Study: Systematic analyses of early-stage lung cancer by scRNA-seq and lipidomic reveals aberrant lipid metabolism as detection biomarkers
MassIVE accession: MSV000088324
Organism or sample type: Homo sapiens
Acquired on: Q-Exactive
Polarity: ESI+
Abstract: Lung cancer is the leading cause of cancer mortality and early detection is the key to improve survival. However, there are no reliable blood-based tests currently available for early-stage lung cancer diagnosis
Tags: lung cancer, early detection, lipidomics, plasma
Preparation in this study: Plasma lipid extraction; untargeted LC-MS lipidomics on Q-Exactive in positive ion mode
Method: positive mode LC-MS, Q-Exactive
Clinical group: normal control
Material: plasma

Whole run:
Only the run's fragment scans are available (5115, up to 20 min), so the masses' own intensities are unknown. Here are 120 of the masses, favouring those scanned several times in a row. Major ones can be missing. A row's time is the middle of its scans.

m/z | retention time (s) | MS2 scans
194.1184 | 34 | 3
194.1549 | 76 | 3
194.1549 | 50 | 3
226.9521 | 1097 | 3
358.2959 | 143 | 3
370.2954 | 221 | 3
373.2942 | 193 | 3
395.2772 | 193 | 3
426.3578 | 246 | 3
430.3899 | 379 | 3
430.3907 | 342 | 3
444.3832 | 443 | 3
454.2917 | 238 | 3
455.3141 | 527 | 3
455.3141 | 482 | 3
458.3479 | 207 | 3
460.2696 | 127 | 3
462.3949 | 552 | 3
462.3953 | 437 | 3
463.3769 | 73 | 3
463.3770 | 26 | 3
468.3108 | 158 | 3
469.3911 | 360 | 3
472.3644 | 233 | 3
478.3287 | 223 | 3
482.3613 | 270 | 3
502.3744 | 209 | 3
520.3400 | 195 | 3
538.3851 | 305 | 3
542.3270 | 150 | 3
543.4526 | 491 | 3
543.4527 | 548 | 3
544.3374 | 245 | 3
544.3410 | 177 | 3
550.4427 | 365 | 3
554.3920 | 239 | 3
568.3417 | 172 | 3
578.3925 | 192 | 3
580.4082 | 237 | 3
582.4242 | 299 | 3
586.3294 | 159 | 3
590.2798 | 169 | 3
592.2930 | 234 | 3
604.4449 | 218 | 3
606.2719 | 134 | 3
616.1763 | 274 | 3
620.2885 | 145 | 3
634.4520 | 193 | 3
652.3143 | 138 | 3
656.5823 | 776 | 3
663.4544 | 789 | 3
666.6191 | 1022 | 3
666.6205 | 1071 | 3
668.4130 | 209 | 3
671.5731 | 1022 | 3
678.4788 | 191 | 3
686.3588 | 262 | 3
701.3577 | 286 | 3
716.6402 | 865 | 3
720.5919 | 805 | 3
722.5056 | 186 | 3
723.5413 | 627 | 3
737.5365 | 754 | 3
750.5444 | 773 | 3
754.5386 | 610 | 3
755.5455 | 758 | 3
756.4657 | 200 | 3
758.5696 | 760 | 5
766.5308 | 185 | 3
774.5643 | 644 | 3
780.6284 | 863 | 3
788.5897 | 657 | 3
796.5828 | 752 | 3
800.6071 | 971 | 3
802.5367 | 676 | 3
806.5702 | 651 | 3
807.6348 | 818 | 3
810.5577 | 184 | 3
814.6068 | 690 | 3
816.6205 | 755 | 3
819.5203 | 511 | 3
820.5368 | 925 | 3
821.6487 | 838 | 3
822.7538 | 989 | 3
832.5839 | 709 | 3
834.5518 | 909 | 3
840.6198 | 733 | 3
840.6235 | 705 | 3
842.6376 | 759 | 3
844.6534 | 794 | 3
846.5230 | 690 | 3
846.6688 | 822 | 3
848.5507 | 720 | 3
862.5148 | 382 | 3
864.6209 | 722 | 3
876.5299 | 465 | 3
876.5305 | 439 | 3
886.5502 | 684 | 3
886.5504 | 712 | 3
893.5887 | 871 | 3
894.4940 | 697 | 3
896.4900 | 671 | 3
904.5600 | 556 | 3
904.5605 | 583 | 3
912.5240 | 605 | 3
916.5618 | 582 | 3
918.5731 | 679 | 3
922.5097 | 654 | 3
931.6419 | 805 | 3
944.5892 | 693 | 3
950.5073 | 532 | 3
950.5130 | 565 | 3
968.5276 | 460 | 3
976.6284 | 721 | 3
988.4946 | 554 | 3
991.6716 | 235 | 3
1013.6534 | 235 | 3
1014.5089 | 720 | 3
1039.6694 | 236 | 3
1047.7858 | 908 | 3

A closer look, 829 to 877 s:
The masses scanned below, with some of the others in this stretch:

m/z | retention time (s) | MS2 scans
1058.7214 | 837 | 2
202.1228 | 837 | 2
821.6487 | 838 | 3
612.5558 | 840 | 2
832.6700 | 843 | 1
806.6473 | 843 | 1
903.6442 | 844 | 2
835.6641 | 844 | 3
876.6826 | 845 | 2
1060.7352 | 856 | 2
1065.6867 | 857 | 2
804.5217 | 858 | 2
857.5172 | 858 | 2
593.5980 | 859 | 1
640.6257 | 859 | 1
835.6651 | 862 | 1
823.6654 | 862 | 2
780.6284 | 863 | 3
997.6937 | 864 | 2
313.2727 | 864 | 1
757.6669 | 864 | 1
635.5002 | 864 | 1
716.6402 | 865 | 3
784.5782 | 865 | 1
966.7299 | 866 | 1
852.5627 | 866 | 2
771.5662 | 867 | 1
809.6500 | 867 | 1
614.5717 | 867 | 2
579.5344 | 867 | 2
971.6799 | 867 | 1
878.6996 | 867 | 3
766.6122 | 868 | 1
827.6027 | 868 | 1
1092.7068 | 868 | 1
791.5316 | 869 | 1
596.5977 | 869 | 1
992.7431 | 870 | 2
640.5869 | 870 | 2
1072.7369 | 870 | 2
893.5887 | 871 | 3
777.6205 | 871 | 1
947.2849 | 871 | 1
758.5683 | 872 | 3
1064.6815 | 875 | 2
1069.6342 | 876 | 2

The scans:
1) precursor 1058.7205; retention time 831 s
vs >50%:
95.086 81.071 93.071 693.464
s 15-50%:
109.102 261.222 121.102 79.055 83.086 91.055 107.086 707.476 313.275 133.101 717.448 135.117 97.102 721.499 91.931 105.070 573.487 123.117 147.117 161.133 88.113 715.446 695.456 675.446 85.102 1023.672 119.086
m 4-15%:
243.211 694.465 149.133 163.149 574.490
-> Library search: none. No formula scored well. Low-mass fragments fit 121.102 C9H13+, 109.102 C8H13+, 107.086 C8H11+, 97.102 C7H13+, 95.086 C7H11+, 93.071 C7H9+, 91.055 C7H7+, 88.113 C5H14N+, 85.102 C6H13+, 83.086 C6H11+, 81.071 C6H9+, 79.055 C6H7+.

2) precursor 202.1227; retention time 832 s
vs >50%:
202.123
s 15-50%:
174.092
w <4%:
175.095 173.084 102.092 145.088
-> Tentatively 6-ethoxy-2,4-dimethylquinoline, CCOc1ccc2nc(C)cc(C)c2c1 (C13H15NO, [M+H]+). Confidence 0.67. Class: Quinolines and derivatives.
Candidates for C13H15NO [M+H]+, with the chance of each:
  0.67 6-ethoxy-2,4-dimethylquinoline, CCOc1ccc2nc(C)cc(C)c2c1
  0.33 none of these
Annotated peaks:
  m/z 202.123 C13H16NO+ (precursor)
  m/z 174.092 C11H12NO+ (C2H4 lost)

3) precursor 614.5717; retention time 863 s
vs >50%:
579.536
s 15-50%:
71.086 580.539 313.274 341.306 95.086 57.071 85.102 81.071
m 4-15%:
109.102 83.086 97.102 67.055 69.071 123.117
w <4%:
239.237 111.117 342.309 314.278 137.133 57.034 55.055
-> DG 16:0_18:0, C37H72O5, [M+NH4]+; diacylglycerol by its class-specific fragments.
Annotated peaks:
  m/z 579.536 C37H71O4+ (H2O + NH3 lost)
  m/z 341.306 C21H41O3+
  m/z 313.274 C19H37O3+
  m/z 123.117 C9H15+
  m/z 109.102 C8H13+
  m/z 97.102 C7H13+
  m/z 95.086 C7H11+
  m/z 85.102 C6H13+
  m/z 83.086 C6H11+
  m/z 81.071 C6H9+
  m/z 71.086 C5H11+
  m/z 69.071 C5H9+
  m/z 67.055 C5H7+
  m/z 57.071 C4H9+

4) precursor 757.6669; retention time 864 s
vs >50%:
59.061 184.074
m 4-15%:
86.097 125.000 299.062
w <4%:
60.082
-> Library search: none. No formula scored well. Low-mass fragments fit 86.097 C5H12N+, 59.061 C2H7N2+.

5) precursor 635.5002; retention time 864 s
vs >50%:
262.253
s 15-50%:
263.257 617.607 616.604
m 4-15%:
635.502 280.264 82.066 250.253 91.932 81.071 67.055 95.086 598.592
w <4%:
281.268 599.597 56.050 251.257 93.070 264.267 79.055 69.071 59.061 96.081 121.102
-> Elutes with scan 3, and the two masses fit one molecule, C37H72O5, as [M+NH4]+ there and [M+K]+ here. That would make the ion C37H72KO5+.

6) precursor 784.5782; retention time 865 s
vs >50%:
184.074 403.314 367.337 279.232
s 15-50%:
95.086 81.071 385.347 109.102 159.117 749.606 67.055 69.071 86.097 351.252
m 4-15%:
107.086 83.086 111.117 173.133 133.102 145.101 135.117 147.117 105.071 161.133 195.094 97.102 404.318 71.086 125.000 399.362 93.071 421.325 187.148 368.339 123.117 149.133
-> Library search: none. No formula scored well. Low-mass fragments fit 111.117 C8H15+, 109.102 C8H13+, 105.071 C8H9+, 97.102 C7H13+, 95.086 C7H11+, 93.071 C7H9+, 86.097 C5H12N+, 83.086 C6H11+, 81.071 C6H9+, 71.086 C5H11+, 69.071 C5H9+, 67.055 C5H7+.

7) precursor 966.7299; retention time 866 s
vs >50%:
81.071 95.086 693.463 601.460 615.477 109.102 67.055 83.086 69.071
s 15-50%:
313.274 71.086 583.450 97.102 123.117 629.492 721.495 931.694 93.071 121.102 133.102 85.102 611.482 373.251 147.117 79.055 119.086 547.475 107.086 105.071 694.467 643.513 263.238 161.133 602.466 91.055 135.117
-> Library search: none. No formula scored well. Neutral losses: H2O + NH3 to 931.694. Low-mass fragments fit 133.102 C10H13+, 119.086 C9H11+, 109.102 C8H13+, 107.086 C8H11+, 105.071 C8H9+, 97.102 C7H13+, 95.086 C7H11+, 93.071 C7H9+, 91.055 C7H7+, 85.102 C6H13+, 83.086 C6H11+, 81.071 C6H9+, 79.055 C6H7+, 71.086 C5H11+, 69.071 C5H9+, 67.055 C5H7+.

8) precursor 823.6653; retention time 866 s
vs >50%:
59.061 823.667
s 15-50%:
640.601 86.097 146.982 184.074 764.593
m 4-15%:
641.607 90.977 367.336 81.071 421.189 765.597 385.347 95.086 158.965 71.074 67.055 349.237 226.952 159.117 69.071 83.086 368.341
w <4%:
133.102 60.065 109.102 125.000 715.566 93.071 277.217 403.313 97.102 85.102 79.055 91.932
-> Ion formula probably C46H93N2NaO6P+. Confidence 0.66.
Annotated peaks:
  m/z 823.667 C46H93N2NaO6P+ (precursor)
  m/z 764.593 C43H84NNaO6P+ (C3H9N lost)
  m/z 159.117 C12H15+
  m/z 95.086 C7H11+
  m/z 86.097 C5H12N+
  m/z 83.086 C6H11+
  m/z 81.071 C6H9+
  m/z 69.071 C5H9+
  m/z 67.055 C5H7+
  m/z 59.061 C2H7N2+

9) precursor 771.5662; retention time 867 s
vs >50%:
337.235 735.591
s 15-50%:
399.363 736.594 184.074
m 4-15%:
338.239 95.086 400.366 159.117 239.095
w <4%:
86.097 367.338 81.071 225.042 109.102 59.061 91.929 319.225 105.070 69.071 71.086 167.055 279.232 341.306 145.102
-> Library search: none. No formula scored well. Neutral losses: HCl to 735.591. Low-mass fragments fit 95.086 C7H11+.

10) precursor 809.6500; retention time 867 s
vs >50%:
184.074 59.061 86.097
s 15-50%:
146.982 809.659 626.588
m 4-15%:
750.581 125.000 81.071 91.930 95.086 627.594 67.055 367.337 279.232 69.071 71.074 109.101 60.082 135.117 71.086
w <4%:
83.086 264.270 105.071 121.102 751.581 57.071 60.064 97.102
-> Ion formula probably C45H91N2NaO6P+. Confidence 0.58.
Annotated peaks:
  m/z 809.659 C45H91N2NaO6P+ (precursor)
  m/z 750.581 C42H82NNaO6P+ (C3H9N lost)
  m/z 135.117 C10H15+
  m/z 109.101 C8H13+
  m/z 95.086 C7H11+
  m/z 86.097 C5H12N+
  m/z 81.071 C6H9+
  m/z 71.086 C5H11+
  m/z 69.071 C5H9+
  m/z 67.055 C5H7+
  m/z 60.082 C3H10N+
  m/z 59.061 C2H7N2+

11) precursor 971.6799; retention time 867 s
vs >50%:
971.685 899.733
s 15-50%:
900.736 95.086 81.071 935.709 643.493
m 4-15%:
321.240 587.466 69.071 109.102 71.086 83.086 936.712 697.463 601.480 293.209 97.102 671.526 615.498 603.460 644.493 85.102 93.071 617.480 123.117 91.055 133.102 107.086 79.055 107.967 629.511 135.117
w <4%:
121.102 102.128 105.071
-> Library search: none. No formula scored well. Neutral losses: HCl to 935.709. Low-mass fragments fit 109.102 C8H13+, 107.086 C8H11+, 105.071 C8H9+, 102.128 C6H16N+, 97.102 C7H13+, 95.086 C7H11+, 93.071 C7H9+, 91.055 C7H7+, 85.102 C6H13+, 83.086 C6H11+, 81.071 C6H9+, 79.055 C6H7+, 71.086 C5H11+, 69.071 C5H9+.

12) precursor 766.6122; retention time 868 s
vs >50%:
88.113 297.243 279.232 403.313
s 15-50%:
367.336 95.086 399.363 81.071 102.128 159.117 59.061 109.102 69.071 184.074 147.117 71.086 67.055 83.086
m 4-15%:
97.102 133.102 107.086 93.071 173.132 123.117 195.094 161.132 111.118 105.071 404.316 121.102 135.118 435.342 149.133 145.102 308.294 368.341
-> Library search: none. No formula scored well. Low-mass fragments fit 145.102 C11H13+, 135.118 C10H15+, 121.102 C9H13+, 111.118 C8H15+, 105.071 C8H9+, 102.128 C6H16N+, 97.102 C7H13+, 95.086 C7H11+, 93.071 C7H9+, 88.113 C5H14N+, 83.086 C6H11+, 81.071 C6H9+, 71.086 C5H11+, 69.071 C5H9+, 67.055 C5H7+, 59.061 C2H7N2+.

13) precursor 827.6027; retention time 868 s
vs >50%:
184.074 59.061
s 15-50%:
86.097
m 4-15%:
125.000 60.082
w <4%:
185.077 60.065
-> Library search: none. No formula scored well. Low-mass fragments fit 86.097 C5H12N+, 59.061 C2H7N2+.

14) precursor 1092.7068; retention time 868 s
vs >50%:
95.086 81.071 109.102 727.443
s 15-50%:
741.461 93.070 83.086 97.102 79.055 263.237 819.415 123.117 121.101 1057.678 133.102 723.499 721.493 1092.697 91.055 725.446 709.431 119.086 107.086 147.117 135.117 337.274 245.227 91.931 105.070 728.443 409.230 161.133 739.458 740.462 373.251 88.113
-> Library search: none. No formula scored well. Neutral losses: H2O + NH3 to 1057.678. Low-mass fragments fit 107.086 C8H11+, 105.070 C8H9+, 97.102 C7H13+, 95.086 C7H11+, 93.070 C7H9+, 91.055 C7H7+, 88.113 C5H14N+, 83.086 C6H11+, 81.071 C6H9+, 79.055 C6H7+.

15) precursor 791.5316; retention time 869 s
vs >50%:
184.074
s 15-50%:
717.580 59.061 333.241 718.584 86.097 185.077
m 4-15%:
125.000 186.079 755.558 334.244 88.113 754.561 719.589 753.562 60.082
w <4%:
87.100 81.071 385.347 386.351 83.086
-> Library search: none. No formula scored well. Low-mass fragments fit 88.113 C5H14N+, 86.097 C5H12N+, 59.061 C2H7N2+.

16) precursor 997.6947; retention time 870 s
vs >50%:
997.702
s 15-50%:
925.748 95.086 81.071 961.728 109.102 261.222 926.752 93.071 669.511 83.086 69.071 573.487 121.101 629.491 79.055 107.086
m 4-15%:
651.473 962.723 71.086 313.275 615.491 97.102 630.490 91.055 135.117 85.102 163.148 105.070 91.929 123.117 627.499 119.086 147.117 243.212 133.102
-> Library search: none. No formula scored well. Neutral losses: HCl to 961.728. Low-mass fragments fit 119.086 C9H11+, 109.102 C8H13+, 105.070 C8H9+, 97.102 C7H13+, 95.086 C7H11+, 93.071 C7H9+, 91.055 C7H7+, 85.102 C6H13+, 83.086 C6H11+, 81.071 C6H9+, 79.055 C6H7+, 71.086 C5H11+, 69.071 C5H9+.

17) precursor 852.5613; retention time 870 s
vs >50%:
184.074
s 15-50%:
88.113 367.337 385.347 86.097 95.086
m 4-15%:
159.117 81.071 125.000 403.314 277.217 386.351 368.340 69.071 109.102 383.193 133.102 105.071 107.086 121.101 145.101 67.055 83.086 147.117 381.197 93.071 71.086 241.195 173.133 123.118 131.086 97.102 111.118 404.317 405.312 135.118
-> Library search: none. No formula scored well. Low-mass fragments fit 109.102 C8H13+, 107.086 C8H11+, 105.071 C8H9+, 95.086 C7H11+, 93.071 C7H9+, 88.113 C5H14N+, 86.097 C5H12N+, 83.086 C6H11+, 81.071 C6H9+, 71.086 C5H11+, 69.071 C5H9+, 67.055 C5H7+.

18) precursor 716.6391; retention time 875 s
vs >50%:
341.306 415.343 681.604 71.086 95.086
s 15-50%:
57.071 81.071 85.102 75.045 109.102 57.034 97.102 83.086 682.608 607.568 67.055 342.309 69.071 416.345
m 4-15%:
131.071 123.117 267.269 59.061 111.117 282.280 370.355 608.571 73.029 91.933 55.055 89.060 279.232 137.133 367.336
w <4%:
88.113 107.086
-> Ion C42H86NO7+, likely [M+NH4]+ of C42H82O7; structure open. Confidence 1.00.
Candidates for C42H82O7 [M+NH4]+, with the chance of each:
  0.09 CCCCCCCCCCCCCCCCCC(=O)OCC(O)COCC(O)COC(=O)CCCCCCCCCCCCCCCCC
  0.07 CCCCCCCCCCCCCCCCCC(=O)OCC(COCC(O)CO)OC(=O)CCCCCCCCCCCCCCCCC
  0.05 CCCCCCCCCCCCCCCCCC(=O)OCC(O)COCC(CO)OC(=O)CCCCCCCCCCCCCCCCC
  0.03 CCCCCCCCCCCCCCCCCC(=O)OC(CO)COCC(CO)OC(=O)CCCCCCCCCCCCCCCCC
  0.76 none of these
Annotated peaks:
  m/z 681.604 C42H81O6+ (H2O + NH3 lost)
  m/z 607.568 C39H75O4+
  m/z 415.343 C24H47O5+
  m/z 367.336 C27H43+
  m/z 341.306 C21H41O3+
  m/z 282.280 C18H36NO+
  m/z 279.232 C18H31O2+
  m/z 267.269 C18H35O+
  m/z 137.133 C10H17+
  m/z 131.071 C6H11O3+
  m/z 123.117 C9H15+
  m/z 111.117 C8H15+
  m/z 109.102 C8H13+
  m/z 97.102 C7H13+
  m/z 95.086 C7H11+
  m/z 85.102 C6H13+
  m/z 83.086 C6H11+
  m/z 81.071 C6H9+
  m/z 75.045 C3H7O2+
  m/z 73.029 C3H5O2+
  m/z 71.086 C5H11+
  m/z 69.071 C5H9+
  m/z 67.055 C5H7+
  m/z 57.071 C4H9+
  m/z 57.034 C3H5O+
  m/z 55.055 C4H7+

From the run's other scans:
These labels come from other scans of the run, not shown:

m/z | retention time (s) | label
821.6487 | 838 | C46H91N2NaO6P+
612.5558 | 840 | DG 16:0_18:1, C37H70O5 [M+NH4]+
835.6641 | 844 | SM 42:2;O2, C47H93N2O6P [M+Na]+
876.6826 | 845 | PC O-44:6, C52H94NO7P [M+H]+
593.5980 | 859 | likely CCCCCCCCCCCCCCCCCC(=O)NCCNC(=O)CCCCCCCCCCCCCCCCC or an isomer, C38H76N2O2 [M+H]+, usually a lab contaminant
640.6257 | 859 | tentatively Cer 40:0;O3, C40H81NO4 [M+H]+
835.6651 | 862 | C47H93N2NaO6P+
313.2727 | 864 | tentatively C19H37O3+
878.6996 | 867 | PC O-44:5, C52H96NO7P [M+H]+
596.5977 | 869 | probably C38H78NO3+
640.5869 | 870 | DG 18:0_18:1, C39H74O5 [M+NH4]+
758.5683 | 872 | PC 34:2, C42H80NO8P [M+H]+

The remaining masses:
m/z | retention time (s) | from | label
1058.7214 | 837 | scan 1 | not assigned
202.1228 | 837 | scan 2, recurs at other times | tentatively 6-ethoxy-2,4-dimethylquinoline, C13H15NO [M+H]+ (perhaps background, or a peak's tail)
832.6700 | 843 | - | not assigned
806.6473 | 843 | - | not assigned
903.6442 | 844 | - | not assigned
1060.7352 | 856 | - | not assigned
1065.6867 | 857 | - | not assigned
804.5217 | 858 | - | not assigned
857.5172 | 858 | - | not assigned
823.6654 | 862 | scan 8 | tentatively C46H93N2NaO6P+
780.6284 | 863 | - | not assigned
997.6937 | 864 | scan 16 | not assigned
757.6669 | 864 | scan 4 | not assigned
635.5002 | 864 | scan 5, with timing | probably [M+K]+ of the molecule that gives 614.5717 (DG 16:0_18:0)
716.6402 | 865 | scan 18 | probably C42H82O7 [M+NH4]+
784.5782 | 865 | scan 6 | not assigned
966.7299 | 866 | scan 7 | not assigned
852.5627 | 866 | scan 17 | not assigned
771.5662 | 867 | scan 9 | not assigned
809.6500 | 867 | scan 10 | tentatively C45H91N2NaO6P+
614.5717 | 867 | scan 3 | DG 16:0_18:0, C37H72O5 [M+NH4]+
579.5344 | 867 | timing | probably [M+H-H2O]+ of the molecule that gives 614.5717 (DG 16:0_18:0)
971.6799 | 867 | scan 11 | not assigned
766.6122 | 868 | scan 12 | not assigned
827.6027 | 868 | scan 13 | not assigned
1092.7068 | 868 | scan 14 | not assigned
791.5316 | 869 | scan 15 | not assigned
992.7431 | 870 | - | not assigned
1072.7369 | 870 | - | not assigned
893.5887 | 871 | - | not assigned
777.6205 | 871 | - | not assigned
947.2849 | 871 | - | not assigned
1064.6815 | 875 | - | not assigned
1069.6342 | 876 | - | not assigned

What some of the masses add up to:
- At 867 s, 3 masses probably come from one molecule, DG 16:0_18:0 (C37H72O5): 614.5717 [M+NH4]+, 635.5002 [M+K]+ and 579.5344 [M+H-H2O]+.